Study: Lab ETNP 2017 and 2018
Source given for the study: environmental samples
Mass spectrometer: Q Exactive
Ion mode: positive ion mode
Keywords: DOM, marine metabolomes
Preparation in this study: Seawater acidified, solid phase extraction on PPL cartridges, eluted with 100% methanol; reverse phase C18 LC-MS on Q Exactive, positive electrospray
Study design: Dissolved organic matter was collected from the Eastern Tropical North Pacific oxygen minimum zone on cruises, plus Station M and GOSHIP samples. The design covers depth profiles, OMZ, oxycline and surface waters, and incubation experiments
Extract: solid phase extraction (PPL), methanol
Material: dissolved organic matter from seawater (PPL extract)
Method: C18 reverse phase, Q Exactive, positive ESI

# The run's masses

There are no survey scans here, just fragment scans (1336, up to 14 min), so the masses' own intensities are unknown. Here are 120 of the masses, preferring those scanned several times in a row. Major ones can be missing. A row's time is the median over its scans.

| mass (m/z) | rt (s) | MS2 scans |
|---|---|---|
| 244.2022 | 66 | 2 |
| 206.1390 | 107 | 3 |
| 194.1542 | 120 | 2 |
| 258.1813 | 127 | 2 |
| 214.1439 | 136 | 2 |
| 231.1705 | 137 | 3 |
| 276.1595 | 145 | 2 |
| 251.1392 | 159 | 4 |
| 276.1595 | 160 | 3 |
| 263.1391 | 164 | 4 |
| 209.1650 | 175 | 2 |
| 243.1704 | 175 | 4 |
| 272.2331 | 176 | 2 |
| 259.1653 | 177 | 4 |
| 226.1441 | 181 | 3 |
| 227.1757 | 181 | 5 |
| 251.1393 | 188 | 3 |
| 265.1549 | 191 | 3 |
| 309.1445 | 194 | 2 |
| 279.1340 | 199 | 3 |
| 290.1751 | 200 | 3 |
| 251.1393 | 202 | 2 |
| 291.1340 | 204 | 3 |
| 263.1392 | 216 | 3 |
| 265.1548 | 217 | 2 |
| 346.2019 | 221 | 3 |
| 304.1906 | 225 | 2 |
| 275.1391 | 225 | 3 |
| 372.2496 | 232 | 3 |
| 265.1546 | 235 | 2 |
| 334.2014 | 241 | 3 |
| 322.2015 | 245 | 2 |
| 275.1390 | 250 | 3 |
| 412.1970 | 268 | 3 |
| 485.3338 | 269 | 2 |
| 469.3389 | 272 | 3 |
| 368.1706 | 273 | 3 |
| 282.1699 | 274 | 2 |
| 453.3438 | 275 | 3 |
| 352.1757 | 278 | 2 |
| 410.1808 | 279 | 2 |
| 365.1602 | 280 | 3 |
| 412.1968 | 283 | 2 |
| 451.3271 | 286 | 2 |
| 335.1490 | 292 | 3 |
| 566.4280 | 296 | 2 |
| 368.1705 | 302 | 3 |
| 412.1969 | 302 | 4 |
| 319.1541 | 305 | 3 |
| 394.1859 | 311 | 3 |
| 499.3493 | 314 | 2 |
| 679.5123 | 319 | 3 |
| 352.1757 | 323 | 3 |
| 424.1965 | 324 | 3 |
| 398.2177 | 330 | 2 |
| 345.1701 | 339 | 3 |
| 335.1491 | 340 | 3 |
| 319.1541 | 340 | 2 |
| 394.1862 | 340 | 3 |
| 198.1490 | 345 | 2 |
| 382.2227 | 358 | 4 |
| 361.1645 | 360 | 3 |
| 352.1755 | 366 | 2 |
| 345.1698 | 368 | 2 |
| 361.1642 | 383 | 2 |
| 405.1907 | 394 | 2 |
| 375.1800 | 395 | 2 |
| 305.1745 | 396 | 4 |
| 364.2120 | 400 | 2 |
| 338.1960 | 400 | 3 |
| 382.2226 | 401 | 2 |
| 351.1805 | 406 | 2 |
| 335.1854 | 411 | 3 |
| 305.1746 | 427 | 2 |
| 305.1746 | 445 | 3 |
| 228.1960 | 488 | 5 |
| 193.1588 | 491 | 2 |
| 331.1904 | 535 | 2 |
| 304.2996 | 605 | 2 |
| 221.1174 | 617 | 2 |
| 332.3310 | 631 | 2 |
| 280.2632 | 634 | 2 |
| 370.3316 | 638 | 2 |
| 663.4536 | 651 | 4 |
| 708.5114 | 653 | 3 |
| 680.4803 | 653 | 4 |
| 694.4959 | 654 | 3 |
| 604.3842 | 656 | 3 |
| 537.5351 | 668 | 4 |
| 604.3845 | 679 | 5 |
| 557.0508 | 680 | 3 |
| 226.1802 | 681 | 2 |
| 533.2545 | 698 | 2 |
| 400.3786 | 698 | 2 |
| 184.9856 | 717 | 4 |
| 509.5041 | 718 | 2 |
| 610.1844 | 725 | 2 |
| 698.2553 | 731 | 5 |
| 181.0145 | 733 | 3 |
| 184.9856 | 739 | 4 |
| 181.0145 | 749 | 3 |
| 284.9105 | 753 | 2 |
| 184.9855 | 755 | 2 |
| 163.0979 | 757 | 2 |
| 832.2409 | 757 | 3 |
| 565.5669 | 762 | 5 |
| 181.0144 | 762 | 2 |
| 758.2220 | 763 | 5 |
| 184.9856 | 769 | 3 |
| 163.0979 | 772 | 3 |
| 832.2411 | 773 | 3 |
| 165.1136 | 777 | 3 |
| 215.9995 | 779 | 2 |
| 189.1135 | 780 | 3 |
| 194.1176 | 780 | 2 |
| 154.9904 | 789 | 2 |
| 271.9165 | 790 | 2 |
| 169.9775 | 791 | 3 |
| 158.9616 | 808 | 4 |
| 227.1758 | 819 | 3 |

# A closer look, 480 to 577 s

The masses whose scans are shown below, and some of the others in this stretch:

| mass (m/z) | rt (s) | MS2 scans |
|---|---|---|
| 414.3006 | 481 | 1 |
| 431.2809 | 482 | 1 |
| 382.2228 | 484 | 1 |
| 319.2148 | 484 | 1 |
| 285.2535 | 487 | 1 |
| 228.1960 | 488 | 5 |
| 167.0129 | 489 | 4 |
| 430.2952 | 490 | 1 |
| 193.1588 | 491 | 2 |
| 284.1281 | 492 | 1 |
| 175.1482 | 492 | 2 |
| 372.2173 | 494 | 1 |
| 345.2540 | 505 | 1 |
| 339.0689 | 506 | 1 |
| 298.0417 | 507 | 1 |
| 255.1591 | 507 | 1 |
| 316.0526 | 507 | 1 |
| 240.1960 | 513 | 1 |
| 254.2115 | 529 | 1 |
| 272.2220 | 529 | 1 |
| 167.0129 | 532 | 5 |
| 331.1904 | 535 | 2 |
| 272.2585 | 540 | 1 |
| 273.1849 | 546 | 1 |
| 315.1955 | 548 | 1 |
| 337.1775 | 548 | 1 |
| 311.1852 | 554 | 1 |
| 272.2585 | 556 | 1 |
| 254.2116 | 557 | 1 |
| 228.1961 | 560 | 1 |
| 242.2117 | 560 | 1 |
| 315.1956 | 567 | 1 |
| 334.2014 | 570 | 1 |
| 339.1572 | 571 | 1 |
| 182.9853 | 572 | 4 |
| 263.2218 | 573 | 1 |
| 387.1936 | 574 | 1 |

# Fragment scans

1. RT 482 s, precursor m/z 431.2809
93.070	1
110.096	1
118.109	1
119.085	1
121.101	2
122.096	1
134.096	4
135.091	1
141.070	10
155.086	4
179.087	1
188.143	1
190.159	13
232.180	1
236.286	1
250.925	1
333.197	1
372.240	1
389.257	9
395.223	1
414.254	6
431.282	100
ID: Likely formula C27H34N4O ([M+H]+, ion C27H35N4O+). Confidence 0.88.
Peak formulas, by exact mass: 431.282 precursor; 414.254 C27H32N3O+ loss of NH3; 389.257 C26H33N2O+ loss of CH2N2; 333.197 C22H25N2O+ loss of C5H10N2; 232.180 C14H22N3+ loss of C13H13NO; 190.159 C13H20N+; 188.143 C13H18N+; 155.086 C12H11+; 141.070 C11H9+; 134.096 C9H12N+; 122.096 C8H12N+; 121.101 C9H13+; 119.085 C9H11+; 110.096 C7H12N+; 93.070 C7H9+

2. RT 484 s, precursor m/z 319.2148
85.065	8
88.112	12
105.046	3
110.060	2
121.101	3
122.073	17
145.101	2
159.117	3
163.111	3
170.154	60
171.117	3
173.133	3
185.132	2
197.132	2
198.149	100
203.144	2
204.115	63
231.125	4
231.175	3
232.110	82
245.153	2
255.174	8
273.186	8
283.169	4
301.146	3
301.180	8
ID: Low-mass fragments fit 170.154 C10H20NO+, 88.112 C5H14N+, 85.065 C5H9O+.

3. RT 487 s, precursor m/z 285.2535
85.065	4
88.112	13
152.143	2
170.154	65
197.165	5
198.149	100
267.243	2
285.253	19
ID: Tentatively N,N'-dipentylhexanediamide, CCCCCNC(=O)CCCCC(=O)NCCCCC (C16H32N2O2, [M+H]+). Confidence 0.59.
Peak formulas, by exact mass: 285.253 precursor; 198.149 C11H20NO2+ loss of C5H13N; 197.165 C11H21N2O+ loss of C5H12O; 170.154 C10H20NO+ loss of C6H13NO; 88.112 C5H14N+ loss of C11H19NO2
Candidates for C16H32N2O2 [M+H]+, with the chance of each: N,N'-dipentylhexanediamide, CCCCCNC(=O)CCCCC(=O)NCCCCC (0.59); N,N'-bis(3-methylbutyl)hexanediamide, CC(C)CCNC(=O)CCCCC(=O)NCCC(C)C (0.06); none of these (0.35)

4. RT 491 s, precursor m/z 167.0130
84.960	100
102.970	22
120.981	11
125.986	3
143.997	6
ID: Likely inorganic or metal-containing ion. Confidence 0.80.

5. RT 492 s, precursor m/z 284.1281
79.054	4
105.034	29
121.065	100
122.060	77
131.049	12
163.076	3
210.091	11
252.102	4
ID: Likely formula C17H17NO3 ([M+H]+, ion C17H18NO3+). Confidence 1.00. Likely class: Benzene and substituted derivatives.
Peak formulas, by exact mass: 252.102 C16H14NO2+ loss of CH4O; 210.091 C14H12NO+ loss of C3H6O2; 131.049 C9H7O+ loss of C8H11NO2; 122.060 C7H8NO+ loss of C10H10O2; 121.065 C8H9O+ loss of C9H9NO2; 105.034 C7H5O+ loss of C10H13NO2; 79.054 C6H7+
Candidates for C17H17NO3 [M+H]+, with the chance of each: methyl 3-benzamido-3-phenylpropanoate, COC(=O)CC(NC(=O)c1ccccc1)c1ccccc1 (in silico) (0.23); none of these (0.77)

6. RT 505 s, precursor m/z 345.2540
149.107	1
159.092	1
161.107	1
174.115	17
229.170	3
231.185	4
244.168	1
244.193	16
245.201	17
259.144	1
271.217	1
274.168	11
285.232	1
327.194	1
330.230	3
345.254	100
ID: Likely formula C21H32N2O2 ([M+H]+, ion C21H33N2O2+). Confidence 0.76.
Peak formulas, by exact mass: 345.254 precursor; 330.230 C20H30N2O2+•; 274.168 C16H22N2O2+•; 271.217 C18H27N2+ loss of C3H6O2; 259.144 C15H19N2O2+ loss of C6H14; 245.201 C16H25N2+ loss of C5H8O2; 244.193 C16H24N2+•; 231.185 C15H23N2+ loss of C6H10O2; 229.170 C15H21N2+ loss of C6H12O2; 174.115 C11H14N2+•; 161.107 C10H13N2+ loss of C11H20O2; 149.107 C9H13N2+ loss of C12H20O2

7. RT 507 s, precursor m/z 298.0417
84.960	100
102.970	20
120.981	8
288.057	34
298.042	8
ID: Likely inorganic or metal-containing ion. Confidence 0.80.

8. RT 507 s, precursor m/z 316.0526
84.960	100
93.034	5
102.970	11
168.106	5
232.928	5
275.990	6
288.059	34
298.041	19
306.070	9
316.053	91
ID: Losses from the precursor: H2O to 298.041, CO to 288.059.

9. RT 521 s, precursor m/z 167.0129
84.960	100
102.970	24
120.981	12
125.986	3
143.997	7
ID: Likely inorganic or metal-containing ion. Confidence 0.80.

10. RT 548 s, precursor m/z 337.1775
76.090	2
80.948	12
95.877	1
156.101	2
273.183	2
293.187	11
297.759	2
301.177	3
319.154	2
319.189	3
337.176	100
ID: The ion is C20H26NaO3+. Another ion of the same compound would help confirm this.

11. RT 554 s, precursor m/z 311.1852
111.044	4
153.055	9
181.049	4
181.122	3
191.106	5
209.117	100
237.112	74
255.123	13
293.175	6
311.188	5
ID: Likely formula C17H26O5 ([M+H]+, ion C17H27O5+). Confidence 0.83.
Peak formulas, by exact mass: 311.188 precursor; 293.175 C17H25O4+ loss of H2O; 255.123 C13H19O5+ loss of C4H8; 237.112 C13H17O4+ loss of C4H10O; 209.117 C12H17O3+ loss of C5H10O2; 191.106 C12H15O2+ loss of C5H12O3; 181.049 C9H9O4+ loss of C8H18O; 153.055 C8H9O3+ loss of C9H18O2

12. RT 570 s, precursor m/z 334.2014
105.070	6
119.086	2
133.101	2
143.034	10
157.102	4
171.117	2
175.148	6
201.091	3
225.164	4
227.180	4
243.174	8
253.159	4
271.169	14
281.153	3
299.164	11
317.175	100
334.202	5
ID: Likely formula C19H24O4 ([M+NH4]+, ion C19H28NO4+). Confidence 0.99.
Peak formulas, by exact mass: 334.202 precursor; 317.175 C19H25O4+ loss of NH3; 299.164 C19H23O3+ loss of H2O + NH3; 271.169 C18H23O2+ loss of CH5NO2; 243.174 C17H23O+ loss of C2H5NO3; 225.164 C17H21+ loss of C2H7NO4; 175.148 C13H19+ loss of C6H9NO4; 143.034 C6H7O4+ loss of C13H21N; 105.070 C8H9+

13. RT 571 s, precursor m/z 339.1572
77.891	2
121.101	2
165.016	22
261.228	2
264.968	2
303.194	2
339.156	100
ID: Comes out with scan 12, and the two masses fit one molecule, C19H24O4, as [M+NH4]+ there and [M+Na]+ here. So this ion is probably C19H24NaO4+.
Peak formulas, by exact mass: 339.156 precursor; 165.016 C6H6NaO4+ loss of C13H18; 121.101 C9H13+

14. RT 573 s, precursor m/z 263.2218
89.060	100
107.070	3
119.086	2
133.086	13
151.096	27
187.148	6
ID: [M+H]+ of C14H30O4, probably 2-[2-(2-octoxyethoxy)ethoxy]ethanol, CCCCCCCCOCCOCCOCCO. Confidence 0.77.
Peak formulas, by exact mass: 151.096 C6H15O4+ (*OCCOCCOCCO)
Candidates for C14H30O4 [M+H]+, with the chance of each: 2-[2-(2-octoxyethoxy)ethoxy]ethanol, CCCCCCCCOCCOCCOCCO (0.77); 2-[2-[2-(2-ethylhexoxy)ethoxy]ethoxy]ethanol, CCCCC(CC)COCCOCCOCCO (0.03); none of these (0.20)

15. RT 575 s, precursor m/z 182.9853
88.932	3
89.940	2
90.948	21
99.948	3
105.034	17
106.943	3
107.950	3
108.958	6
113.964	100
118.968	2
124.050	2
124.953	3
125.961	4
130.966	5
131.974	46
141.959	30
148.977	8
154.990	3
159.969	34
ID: Probably not a sample metabolite as such: iron adduct ion, FeC5H7N2O2+. Confidence 0.91.

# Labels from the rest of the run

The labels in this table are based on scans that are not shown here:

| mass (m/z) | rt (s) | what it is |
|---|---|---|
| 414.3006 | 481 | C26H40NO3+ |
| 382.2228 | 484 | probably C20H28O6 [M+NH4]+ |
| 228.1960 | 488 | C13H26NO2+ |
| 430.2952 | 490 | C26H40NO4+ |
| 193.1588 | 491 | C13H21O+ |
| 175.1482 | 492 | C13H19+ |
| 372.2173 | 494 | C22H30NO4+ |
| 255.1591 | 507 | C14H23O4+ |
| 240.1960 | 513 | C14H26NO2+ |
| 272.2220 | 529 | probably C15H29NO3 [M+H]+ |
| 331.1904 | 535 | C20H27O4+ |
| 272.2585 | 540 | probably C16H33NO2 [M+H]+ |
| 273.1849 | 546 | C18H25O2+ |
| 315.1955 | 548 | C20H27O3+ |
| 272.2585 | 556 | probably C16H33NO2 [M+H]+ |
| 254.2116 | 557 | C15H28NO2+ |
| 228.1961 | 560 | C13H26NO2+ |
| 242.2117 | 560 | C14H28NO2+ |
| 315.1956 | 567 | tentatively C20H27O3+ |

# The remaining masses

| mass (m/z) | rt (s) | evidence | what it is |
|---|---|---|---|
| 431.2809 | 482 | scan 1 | probably C27H34N4O [M+H]+ |
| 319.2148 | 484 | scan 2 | unassigned |
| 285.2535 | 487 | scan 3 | tentatively N,N'-dipentylhexanediamide, C16H32N2O2 [M+H]+, usually a lab contaminant |
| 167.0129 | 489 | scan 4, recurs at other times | probably an inorganic or metal-containing ion (perhaps background, or a peak's tail) |
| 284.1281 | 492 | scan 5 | probably C17H17NO3 [M+H]+ |
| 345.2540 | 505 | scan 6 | probably C21H32N2O2 [M+H]+ |
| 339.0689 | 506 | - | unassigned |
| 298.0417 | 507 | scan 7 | probably an inorganic or metal-containing ion |
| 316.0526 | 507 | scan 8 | unassigned |
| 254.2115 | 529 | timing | probably [M+H-H2O]+ of the molecule that gives 272.2220 (C15H29NO3) |
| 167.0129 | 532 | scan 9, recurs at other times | probably an inorganic or metal-containing ion (perhaps background, or a peak's tail) |
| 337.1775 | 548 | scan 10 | probably C20H26NaO3+ |
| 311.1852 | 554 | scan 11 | probably C17H26O5 [M+H]+ |
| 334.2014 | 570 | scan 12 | probably C19H24O4 [M+NH4]+ |
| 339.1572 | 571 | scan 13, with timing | probably [M+Na]+ of the molecule that gives 334.2014 (C19H24O4) |
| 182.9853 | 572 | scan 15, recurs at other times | probably an iron adduct ion (perhaps background, or a peak's tail) |
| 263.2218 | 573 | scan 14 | likely 2-[2-(2-octoxyethoxy)ethoxy]ethanol, C14H30O4 [M+H]+, usually a lab contaminant |
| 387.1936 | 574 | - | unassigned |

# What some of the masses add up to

- At 529 s, 2 masses probably come from one molecule, C15H29NO3: 272.2220 [M+H]+ and 254.2115 [M+H-H2O]+.
- At 570 s, 2 masses probably come from one molecule, C19H24O4: 334.2014 [M+NH4]+ and 339.1572 [M+Na]+.